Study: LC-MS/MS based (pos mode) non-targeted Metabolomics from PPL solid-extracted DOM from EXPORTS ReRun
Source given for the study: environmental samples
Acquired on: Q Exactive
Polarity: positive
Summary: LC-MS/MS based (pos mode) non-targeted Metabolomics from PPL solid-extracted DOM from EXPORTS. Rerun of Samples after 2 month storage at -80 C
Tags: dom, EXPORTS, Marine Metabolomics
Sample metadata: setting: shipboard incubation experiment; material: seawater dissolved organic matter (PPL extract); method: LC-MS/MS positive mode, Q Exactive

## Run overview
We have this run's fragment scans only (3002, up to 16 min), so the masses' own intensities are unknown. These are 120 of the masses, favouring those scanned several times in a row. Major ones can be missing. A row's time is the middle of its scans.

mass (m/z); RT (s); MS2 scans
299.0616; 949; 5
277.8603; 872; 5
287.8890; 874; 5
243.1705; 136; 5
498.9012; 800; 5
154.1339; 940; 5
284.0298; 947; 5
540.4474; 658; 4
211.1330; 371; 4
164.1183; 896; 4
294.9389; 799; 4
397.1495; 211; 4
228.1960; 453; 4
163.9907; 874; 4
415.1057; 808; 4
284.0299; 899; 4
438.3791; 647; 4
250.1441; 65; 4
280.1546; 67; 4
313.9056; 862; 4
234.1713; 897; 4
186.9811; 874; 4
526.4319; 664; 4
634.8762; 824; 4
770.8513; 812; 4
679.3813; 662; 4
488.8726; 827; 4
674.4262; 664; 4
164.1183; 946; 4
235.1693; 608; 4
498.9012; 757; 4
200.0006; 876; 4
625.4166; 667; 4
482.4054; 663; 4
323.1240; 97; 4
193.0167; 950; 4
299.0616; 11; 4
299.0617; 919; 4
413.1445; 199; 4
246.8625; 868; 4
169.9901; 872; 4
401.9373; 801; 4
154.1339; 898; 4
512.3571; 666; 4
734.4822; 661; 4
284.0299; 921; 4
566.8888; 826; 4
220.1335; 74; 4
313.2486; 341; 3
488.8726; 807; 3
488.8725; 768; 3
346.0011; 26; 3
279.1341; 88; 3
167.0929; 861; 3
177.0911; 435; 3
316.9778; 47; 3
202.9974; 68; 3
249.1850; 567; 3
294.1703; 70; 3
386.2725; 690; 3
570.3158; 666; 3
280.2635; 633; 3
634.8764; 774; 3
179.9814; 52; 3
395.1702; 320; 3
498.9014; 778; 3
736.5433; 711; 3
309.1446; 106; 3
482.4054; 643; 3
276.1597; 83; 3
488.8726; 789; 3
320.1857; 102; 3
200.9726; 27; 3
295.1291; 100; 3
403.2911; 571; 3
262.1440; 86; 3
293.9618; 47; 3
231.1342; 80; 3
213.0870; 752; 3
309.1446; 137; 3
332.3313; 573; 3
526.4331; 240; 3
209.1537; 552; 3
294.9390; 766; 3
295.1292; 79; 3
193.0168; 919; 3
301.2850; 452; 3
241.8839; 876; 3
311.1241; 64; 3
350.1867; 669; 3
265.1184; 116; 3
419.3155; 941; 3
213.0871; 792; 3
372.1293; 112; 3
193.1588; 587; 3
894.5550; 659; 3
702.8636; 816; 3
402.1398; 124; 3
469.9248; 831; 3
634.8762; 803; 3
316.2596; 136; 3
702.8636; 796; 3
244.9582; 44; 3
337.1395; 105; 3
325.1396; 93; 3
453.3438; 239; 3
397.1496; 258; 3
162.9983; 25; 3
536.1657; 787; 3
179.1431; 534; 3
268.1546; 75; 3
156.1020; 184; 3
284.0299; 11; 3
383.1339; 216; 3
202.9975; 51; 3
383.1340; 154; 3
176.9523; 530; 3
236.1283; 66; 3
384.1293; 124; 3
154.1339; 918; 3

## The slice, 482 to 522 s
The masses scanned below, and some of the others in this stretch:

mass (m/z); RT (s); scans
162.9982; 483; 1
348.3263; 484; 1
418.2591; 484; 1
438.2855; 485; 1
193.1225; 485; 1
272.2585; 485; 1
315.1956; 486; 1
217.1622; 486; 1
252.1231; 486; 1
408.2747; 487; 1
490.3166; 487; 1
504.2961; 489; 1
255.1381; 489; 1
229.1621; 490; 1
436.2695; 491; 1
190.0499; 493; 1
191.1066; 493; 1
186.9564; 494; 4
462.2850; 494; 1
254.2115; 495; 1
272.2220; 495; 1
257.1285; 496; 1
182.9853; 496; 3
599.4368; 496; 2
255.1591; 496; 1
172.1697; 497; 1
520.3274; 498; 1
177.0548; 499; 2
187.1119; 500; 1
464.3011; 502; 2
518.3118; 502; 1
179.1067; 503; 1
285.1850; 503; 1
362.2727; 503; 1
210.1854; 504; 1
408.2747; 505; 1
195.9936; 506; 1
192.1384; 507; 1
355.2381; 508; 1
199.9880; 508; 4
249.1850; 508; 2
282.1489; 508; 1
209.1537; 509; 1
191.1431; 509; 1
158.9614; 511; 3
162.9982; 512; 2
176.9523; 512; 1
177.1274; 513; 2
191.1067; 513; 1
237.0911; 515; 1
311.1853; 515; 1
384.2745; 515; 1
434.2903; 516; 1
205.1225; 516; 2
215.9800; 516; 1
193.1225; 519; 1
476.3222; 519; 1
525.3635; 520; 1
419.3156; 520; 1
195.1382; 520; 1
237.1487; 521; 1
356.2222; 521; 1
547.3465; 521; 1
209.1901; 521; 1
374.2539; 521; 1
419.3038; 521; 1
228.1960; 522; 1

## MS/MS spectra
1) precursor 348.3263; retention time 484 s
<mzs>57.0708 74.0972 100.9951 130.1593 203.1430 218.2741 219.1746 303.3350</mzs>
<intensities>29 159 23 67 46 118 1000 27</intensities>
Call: The ion is C23H42NO+. Likely class: Benzene and substituted derivatives.
Peak assignments:
  219.1746 = C15H23O+
  130.1593 = C8H20N+
  74.0972 = C4H12N+

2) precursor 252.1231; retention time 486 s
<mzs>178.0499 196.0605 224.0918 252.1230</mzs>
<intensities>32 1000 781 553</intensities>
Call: Likely CCOC(=O)c1cc(C(=O)OCC)c(C)nc1C (C13H17NO4, [M+H]+). Likely class: Pyridines and derivatives.
Ranked candidates for C13H17NO4 [M+H]+:
  CCOC(=O)c1cc(C(=O)OCC)c(C)nc1C, p=0.73
  diethyl 2-ethylpyridine-3,5-dicarboxylate, CCOC(=O)c1cnc(CC)c(C(=O)OCC)c1, p=0.08
  not listed, p=0.19
Peak assignments:
  252.1230 = precursor
  224.0918 = C11H14NO4+
  196.0605 = C9H10NO4+

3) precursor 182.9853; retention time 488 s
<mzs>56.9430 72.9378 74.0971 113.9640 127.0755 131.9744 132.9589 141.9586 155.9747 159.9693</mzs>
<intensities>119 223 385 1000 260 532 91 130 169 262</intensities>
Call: Reads as inorganic or metal-containing ion.

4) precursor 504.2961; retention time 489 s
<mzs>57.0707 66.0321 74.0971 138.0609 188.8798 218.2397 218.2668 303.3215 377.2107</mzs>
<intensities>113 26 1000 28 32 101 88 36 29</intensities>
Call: Ion formula probably C28H42NO7+. Another ion of the same compound would help confirm this.
Peak assignments:
  74.0971 = C4H12N+
  57.0707 = C4H9+

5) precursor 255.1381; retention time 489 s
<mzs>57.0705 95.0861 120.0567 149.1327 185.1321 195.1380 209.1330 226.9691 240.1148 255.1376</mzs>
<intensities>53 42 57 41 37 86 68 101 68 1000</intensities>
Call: The ion is C17H19O2+.
Ranked candidates for C17H18O2 [M+H]+:
  CC1=C(C)CC23C(=O)C4C5CC6C4C(=O)C2(C1)C6C53, p=0.10
  not listed, p=0.90
Peak assignments:
  255.1376 = precursor
  240.1148 = C16H16O2+•
  209.1330 = C16H17+
  185.1321 = C14H17+
  120.0567 = C8H8O+•
  95.0861 = C7H11+
  57.0705 = C4H9+

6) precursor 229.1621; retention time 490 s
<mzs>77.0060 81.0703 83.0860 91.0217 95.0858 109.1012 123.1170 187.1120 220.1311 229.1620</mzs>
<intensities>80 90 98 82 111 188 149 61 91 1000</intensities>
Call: Ion formula probably C13H25OS+.
Peak assignments:
  229.1620 = precursor
  123.1170 = C9H15+
  109.1012 = C8H13+
  95.0858 = C7H11+
  91.0217 = C3H7OS+
  83.0860 = C6H11+
  81.0703 = C6H9+
  77.0060 = C2H5OS+

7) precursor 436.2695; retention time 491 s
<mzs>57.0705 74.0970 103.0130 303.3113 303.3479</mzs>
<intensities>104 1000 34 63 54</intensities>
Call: Ion formula probably C24H38NO6+. Another ion of the same compound would help confirm this.
Peak assignments:
  74.0970 = C4H12N+
  57.0705 = C4H9+

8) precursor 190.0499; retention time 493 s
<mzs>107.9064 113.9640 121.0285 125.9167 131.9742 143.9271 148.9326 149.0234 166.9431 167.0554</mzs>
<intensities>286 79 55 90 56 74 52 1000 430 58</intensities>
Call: Ion formula probably C10H8NO3+.
Peak assignments:
  149.0234 = C8H5O3+
  121.0285 = C7H5O2+

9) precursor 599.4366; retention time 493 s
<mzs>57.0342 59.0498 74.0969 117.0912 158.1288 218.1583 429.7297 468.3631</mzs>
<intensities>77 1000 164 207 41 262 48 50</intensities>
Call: [M+H]+ of C30H62O11; probably PPG (10), CC(O)COC(C)COC(C)COC(C)COC(C)COC(C)COC(C)COC(C)COC(C)COC(C)CO or a near isomer. Likely class: Organooxygen compounds.
Ranked candidates for C30H62O11 [M+H]+:
  PPG (10), CC(O)COC(C)COC(C)COC(C)COC(C)COC(C)COC(C)COC(C)COC(C)COC(C)CO, p=0.45
  CC(O)COC(C)COC(C)COC(C)COC(C)COCC(C)OCC(C)OCC(C)OCC(C)OCC(C)O, p=0.11
  not listed, p=0.44
Peak assignments:
  117.0912 = C6H13O2+
  59.0498 = C3H7O+
  57.0342 = C3H5O+

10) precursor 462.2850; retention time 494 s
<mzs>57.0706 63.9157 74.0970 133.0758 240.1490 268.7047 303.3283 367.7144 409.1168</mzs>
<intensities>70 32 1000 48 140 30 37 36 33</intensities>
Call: Ion formula probably C26H40NO6+. A better scan would help confirm this.
Peak assignments:
  57.0706 = C4H9+

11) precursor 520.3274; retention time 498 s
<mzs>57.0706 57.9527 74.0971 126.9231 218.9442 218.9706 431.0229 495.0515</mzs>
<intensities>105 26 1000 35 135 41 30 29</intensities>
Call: Tentative formulas, best first: C29H46NO7+, score 0.20. Fragments with one fitting formula: 74.0971 C4H12N+.

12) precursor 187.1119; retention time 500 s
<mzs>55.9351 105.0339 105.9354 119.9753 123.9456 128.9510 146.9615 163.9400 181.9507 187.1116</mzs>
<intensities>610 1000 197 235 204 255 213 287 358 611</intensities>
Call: Ion formula probably C13H15O+. The call may need more than this one scan. Much of the strong signal is not assigned to this ion.

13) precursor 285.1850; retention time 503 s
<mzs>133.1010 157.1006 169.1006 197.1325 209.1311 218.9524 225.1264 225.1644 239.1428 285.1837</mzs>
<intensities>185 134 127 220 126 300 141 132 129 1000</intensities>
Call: Neutral losses: C2H6O to 239.1428, C2H4O2 to 225.1644.

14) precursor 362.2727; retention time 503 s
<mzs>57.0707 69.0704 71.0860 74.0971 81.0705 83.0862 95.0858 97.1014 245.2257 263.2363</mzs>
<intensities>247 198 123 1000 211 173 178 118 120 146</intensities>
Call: Tentative formulas, best first: C19H40NO3S+, score 0.40. Fragments with one fitting formula: 97.1014 C7H13+, 95.0858 C7H11+, 83.0862 C6H11+, 81.0705 C6H9+, 74.0971 C4H12N+, 71.0860 C5H11+, 69.0704 C5H9+.

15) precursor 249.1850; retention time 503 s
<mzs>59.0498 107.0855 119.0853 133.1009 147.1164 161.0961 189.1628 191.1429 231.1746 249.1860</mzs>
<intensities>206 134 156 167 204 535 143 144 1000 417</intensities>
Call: Likely formula C16H24O2 ([M+H]+, ion C16H25O2+).
Peak assignments:
  249.1860 = precursor
  231.1746 = C16H23O+
  191.1429 = C13H19O+
  161.0961 = C11H13O+
  147.1164 = C11H15+
  133.1009 = C10H13+
  119.0853 = C9H11+
  107.0855 = C8H11+
  59.0498 = C3H7O+

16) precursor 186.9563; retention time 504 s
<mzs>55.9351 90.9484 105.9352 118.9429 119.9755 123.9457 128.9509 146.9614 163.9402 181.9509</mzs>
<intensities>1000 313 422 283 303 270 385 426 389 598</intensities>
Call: Reads as inorganic or metal-containing ion.

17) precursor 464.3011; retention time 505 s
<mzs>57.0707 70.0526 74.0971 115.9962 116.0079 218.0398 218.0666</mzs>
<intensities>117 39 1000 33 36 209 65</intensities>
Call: The ion is C26H42NO6+. A better scan would help confirm this.
Peak assignments:
  218.0666 = C8H12NO6+
  57.0707 = C4H9+

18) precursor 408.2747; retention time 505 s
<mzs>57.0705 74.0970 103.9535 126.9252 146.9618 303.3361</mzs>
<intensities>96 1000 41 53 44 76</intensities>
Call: Ion formula probably C23H38NO5+. A better scan would help confirm this.
Peak assignments:
  74.0970 = C4H12N+
  57.0705 = C4H9+

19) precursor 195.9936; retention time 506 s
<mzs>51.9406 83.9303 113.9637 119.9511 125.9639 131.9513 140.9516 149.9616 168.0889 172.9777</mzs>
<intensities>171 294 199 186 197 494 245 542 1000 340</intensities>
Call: Reads as inorganic or metal-containing ion.

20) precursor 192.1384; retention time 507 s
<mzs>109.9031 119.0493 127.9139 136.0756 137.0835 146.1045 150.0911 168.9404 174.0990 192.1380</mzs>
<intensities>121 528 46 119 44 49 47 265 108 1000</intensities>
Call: Likely DEET, CCN(CC)C(=O)c1cccc(C)c1 (C12H17NO, [M+H]+). Likely class: Benzene and substituted derivatives.
Ranked candidates for C12H17NO [M+H]+:
  DEET, CCN(CC)C(=O)c1cccc(C)c1, p=0.75
  N,N-diethyl-4-methylbenzamide, CCN(CC)C(=O)c1ccc(C)cc1, p=0.07
  not listed, p=0.18
Peak assignments:
  192.1380 = precursor
  150.0911 = C9H12NO+
  136.0756 = C8H10NO+
  119.0493 = C8H7O+

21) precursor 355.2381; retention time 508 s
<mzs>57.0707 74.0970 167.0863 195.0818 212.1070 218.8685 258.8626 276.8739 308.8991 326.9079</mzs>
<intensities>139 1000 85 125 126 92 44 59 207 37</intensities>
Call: The ion is C22H31N2O2+. A better scan would help confirm this.
Peak assignments:
  212.1070 = C14H14NO+
  195.0818 = C14H11O+
  167.0863 = C13H11+
  74.0970 = C4H12N+
  57.0707 = C4H9+

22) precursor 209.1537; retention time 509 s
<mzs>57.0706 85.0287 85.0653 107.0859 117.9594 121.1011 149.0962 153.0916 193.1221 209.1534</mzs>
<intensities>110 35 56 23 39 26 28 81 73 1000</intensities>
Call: Likely formula C13H20O2 ([M+H]+, ion C13H21O2+).
Peak assignments:
  209.1534 = precursor
  193.1221 = C12H17O2+
  153.0916 = C9H13O2+
  149.0962 = C10H13O+
  121.1011 = C9H13+
  107.0859 = C8H11+
  85.0653 = C5H9O+
  85.0287 = C4H5O2+
  57.0706 = C4H9+

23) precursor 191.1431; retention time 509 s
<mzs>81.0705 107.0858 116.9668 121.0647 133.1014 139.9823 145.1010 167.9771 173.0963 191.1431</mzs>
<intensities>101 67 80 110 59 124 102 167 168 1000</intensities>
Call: The ion is C13H19O+.
Peak assignments:
  191.1431 = precursor
  145.1010 = C11H13+
  133.1014 = C10H13+
  121.0647 = C8H9O+
  107.0858 = C8H11+
  81.0705 = C6H9+

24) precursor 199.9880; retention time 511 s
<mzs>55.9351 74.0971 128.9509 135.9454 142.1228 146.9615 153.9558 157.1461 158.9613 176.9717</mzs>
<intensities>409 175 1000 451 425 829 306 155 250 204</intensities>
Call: Reads as inorganic or metal-containing ion.

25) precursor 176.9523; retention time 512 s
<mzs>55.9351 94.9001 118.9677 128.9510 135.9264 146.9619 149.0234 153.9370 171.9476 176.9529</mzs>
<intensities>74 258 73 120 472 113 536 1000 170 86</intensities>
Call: Reads as inorganic or metal-containing ion.

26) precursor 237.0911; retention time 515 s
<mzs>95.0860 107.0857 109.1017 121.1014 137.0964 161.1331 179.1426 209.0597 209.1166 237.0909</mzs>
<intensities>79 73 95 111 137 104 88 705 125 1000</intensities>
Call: Likely formula C16H12O2 ([M+H]+, ion C16H13O2+).

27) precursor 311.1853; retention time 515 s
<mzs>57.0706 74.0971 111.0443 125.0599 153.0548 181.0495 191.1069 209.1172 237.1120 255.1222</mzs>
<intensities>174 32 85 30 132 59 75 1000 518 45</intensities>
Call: Likely formula C17H26O5 ([M+H]+, ion C17H27O5+).
Peak assignments:
  237.1120 = C13H17O4+
  209.1172 = C12H17O3+
  191.1069 = C12H15O2+
  181.0495 = C9H9O4+
  153.0548 = C8H9O3+
  111.0443 = C6H7O2+
  57.0706 = C4H9+

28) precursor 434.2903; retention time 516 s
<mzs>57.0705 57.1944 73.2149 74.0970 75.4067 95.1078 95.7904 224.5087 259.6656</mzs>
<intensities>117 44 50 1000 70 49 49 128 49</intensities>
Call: Ion formula probably C25H40NO5+. A better scan would help confirm this.
Peak assignments:
  57.0705 = C4H9+

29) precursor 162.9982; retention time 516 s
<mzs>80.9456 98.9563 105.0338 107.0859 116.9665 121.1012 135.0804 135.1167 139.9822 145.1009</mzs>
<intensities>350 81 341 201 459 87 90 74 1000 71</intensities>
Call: Reads as inorganic or metal-containing ion. A better scan would help confirm this.

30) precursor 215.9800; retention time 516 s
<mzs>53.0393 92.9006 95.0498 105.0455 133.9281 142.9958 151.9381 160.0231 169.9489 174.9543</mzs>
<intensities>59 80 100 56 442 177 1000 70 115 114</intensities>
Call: Reads as inorganic or metal-containing ion.

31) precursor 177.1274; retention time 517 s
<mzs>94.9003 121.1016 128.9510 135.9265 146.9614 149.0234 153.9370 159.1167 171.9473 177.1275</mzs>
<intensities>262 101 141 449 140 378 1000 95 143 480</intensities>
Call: Likely formula C12H16O ([M+H]+, ion C12H17O+). Much of the strong signal is not assigned to this ion.

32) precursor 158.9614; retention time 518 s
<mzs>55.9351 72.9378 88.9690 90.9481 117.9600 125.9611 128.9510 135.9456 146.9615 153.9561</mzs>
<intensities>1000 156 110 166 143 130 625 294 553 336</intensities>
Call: Reads as salt cluster ion.

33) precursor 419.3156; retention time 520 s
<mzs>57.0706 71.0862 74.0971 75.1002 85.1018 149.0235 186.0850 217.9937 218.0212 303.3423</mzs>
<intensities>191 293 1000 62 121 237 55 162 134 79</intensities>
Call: Likely formula C26H42O4 ([M+H]+, ion C26H43O4+). Much of the strong signal is not assigned to this ion.

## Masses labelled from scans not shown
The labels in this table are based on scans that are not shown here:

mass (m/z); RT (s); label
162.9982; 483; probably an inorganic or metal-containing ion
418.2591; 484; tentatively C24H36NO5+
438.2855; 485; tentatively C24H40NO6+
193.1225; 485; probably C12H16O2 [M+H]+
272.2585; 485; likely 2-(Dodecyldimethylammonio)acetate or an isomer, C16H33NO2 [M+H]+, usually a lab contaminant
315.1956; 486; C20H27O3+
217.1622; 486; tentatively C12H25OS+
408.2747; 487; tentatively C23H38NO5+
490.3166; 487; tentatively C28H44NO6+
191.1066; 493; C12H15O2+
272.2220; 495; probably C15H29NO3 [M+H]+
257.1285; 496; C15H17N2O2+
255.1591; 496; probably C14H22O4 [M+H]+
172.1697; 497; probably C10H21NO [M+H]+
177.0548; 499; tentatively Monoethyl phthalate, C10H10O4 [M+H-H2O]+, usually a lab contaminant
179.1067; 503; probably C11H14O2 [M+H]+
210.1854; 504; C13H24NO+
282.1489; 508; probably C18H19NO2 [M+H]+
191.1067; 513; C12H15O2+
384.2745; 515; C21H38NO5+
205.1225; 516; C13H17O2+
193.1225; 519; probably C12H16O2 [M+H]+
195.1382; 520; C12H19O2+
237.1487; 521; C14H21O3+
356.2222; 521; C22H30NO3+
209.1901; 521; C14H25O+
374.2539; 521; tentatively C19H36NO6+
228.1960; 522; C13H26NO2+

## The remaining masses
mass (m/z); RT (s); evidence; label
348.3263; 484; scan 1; C23H42NO+
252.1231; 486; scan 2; likely CCOC(=O)c1cc(C(=O)OCC)c(C)nc1C, C13H17NO4 [M+H]+
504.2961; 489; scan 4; tentatively C28H42NO7+
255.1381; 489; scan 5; C17H19O2+
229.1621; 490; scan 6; tentatively C13H25OS+
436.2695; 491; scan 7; tentatively C24H38NO6+
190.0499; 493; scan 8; tentatively C10H8NO3+
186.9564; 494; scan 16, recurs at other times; probably an inorganic or metal-containing ion (perhaps background, or a peak's tail)
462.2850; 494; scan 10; tentatively C26H40NO6+
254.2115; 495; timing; probably [M+H-H2O]+ of the molecule that gives 272.2220 (C15H29NO3)
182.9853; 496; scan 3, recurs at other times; probably an inorganic or metal-containing ion (perhaps background, or a peak's tail)
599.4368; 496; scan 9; likely PPG (10) or an isomer, C30H62O11 [M+H]+, usually a lab contaminant
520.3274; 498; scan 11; not assigned
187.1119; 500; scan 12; tentatively C13H15O+ (the spectrum may be mixed)
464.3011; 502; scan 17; probably C26H42NO6+
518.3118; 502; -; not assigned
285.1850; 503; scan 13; not assigned
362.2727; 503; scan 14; not assigned
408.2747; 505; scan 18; tentatively C23H38NO5+
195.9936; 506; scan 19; probably an inorganic or metal-containing ion
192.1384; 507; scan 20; likely DEET, C12H17NO [M+H]+
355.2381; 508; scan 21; probably C22H31N2O2+
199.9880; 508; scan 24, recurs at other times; probably an inorganic or metal-containing ion (perhaps background, or a peak's tail)
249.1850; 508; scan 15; probably C16H24O2 [M+H]+
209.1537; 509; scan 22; probably C13H20O2 [M+H]+
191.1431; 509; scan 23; C13H19O+
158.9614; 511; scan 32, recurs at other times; probably a salt cluster ion (perhaps background, or a peak's tail)
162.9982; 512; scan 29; probably an inorganic or metal-containing ion
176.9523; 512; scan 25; probably an inorganic or metal-containing ion
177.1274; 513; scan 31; probably C12H16O [M+H]+ (the spectrum may be mixed)
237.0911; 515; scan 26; probably C16H12O2 [M+H]+
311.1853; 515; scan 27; probably C17H26O5 [M+H]+
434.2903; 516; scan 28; tentatively C25H40NO5+
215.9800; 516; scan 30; probably an inorganic or metal-containing ion
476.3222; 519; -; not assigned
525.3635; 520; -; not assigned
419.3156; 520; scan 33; probably C26H42O4 [M+H]+ (the spectrum may be mixed)
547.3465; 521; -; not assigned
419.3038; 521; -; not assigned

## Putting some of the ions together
- At 495 s, 2 masses probably come from one molecule, C15H29NO3: 272.2220 [M+H]+ and 254.2115 [M+H-H2O]+.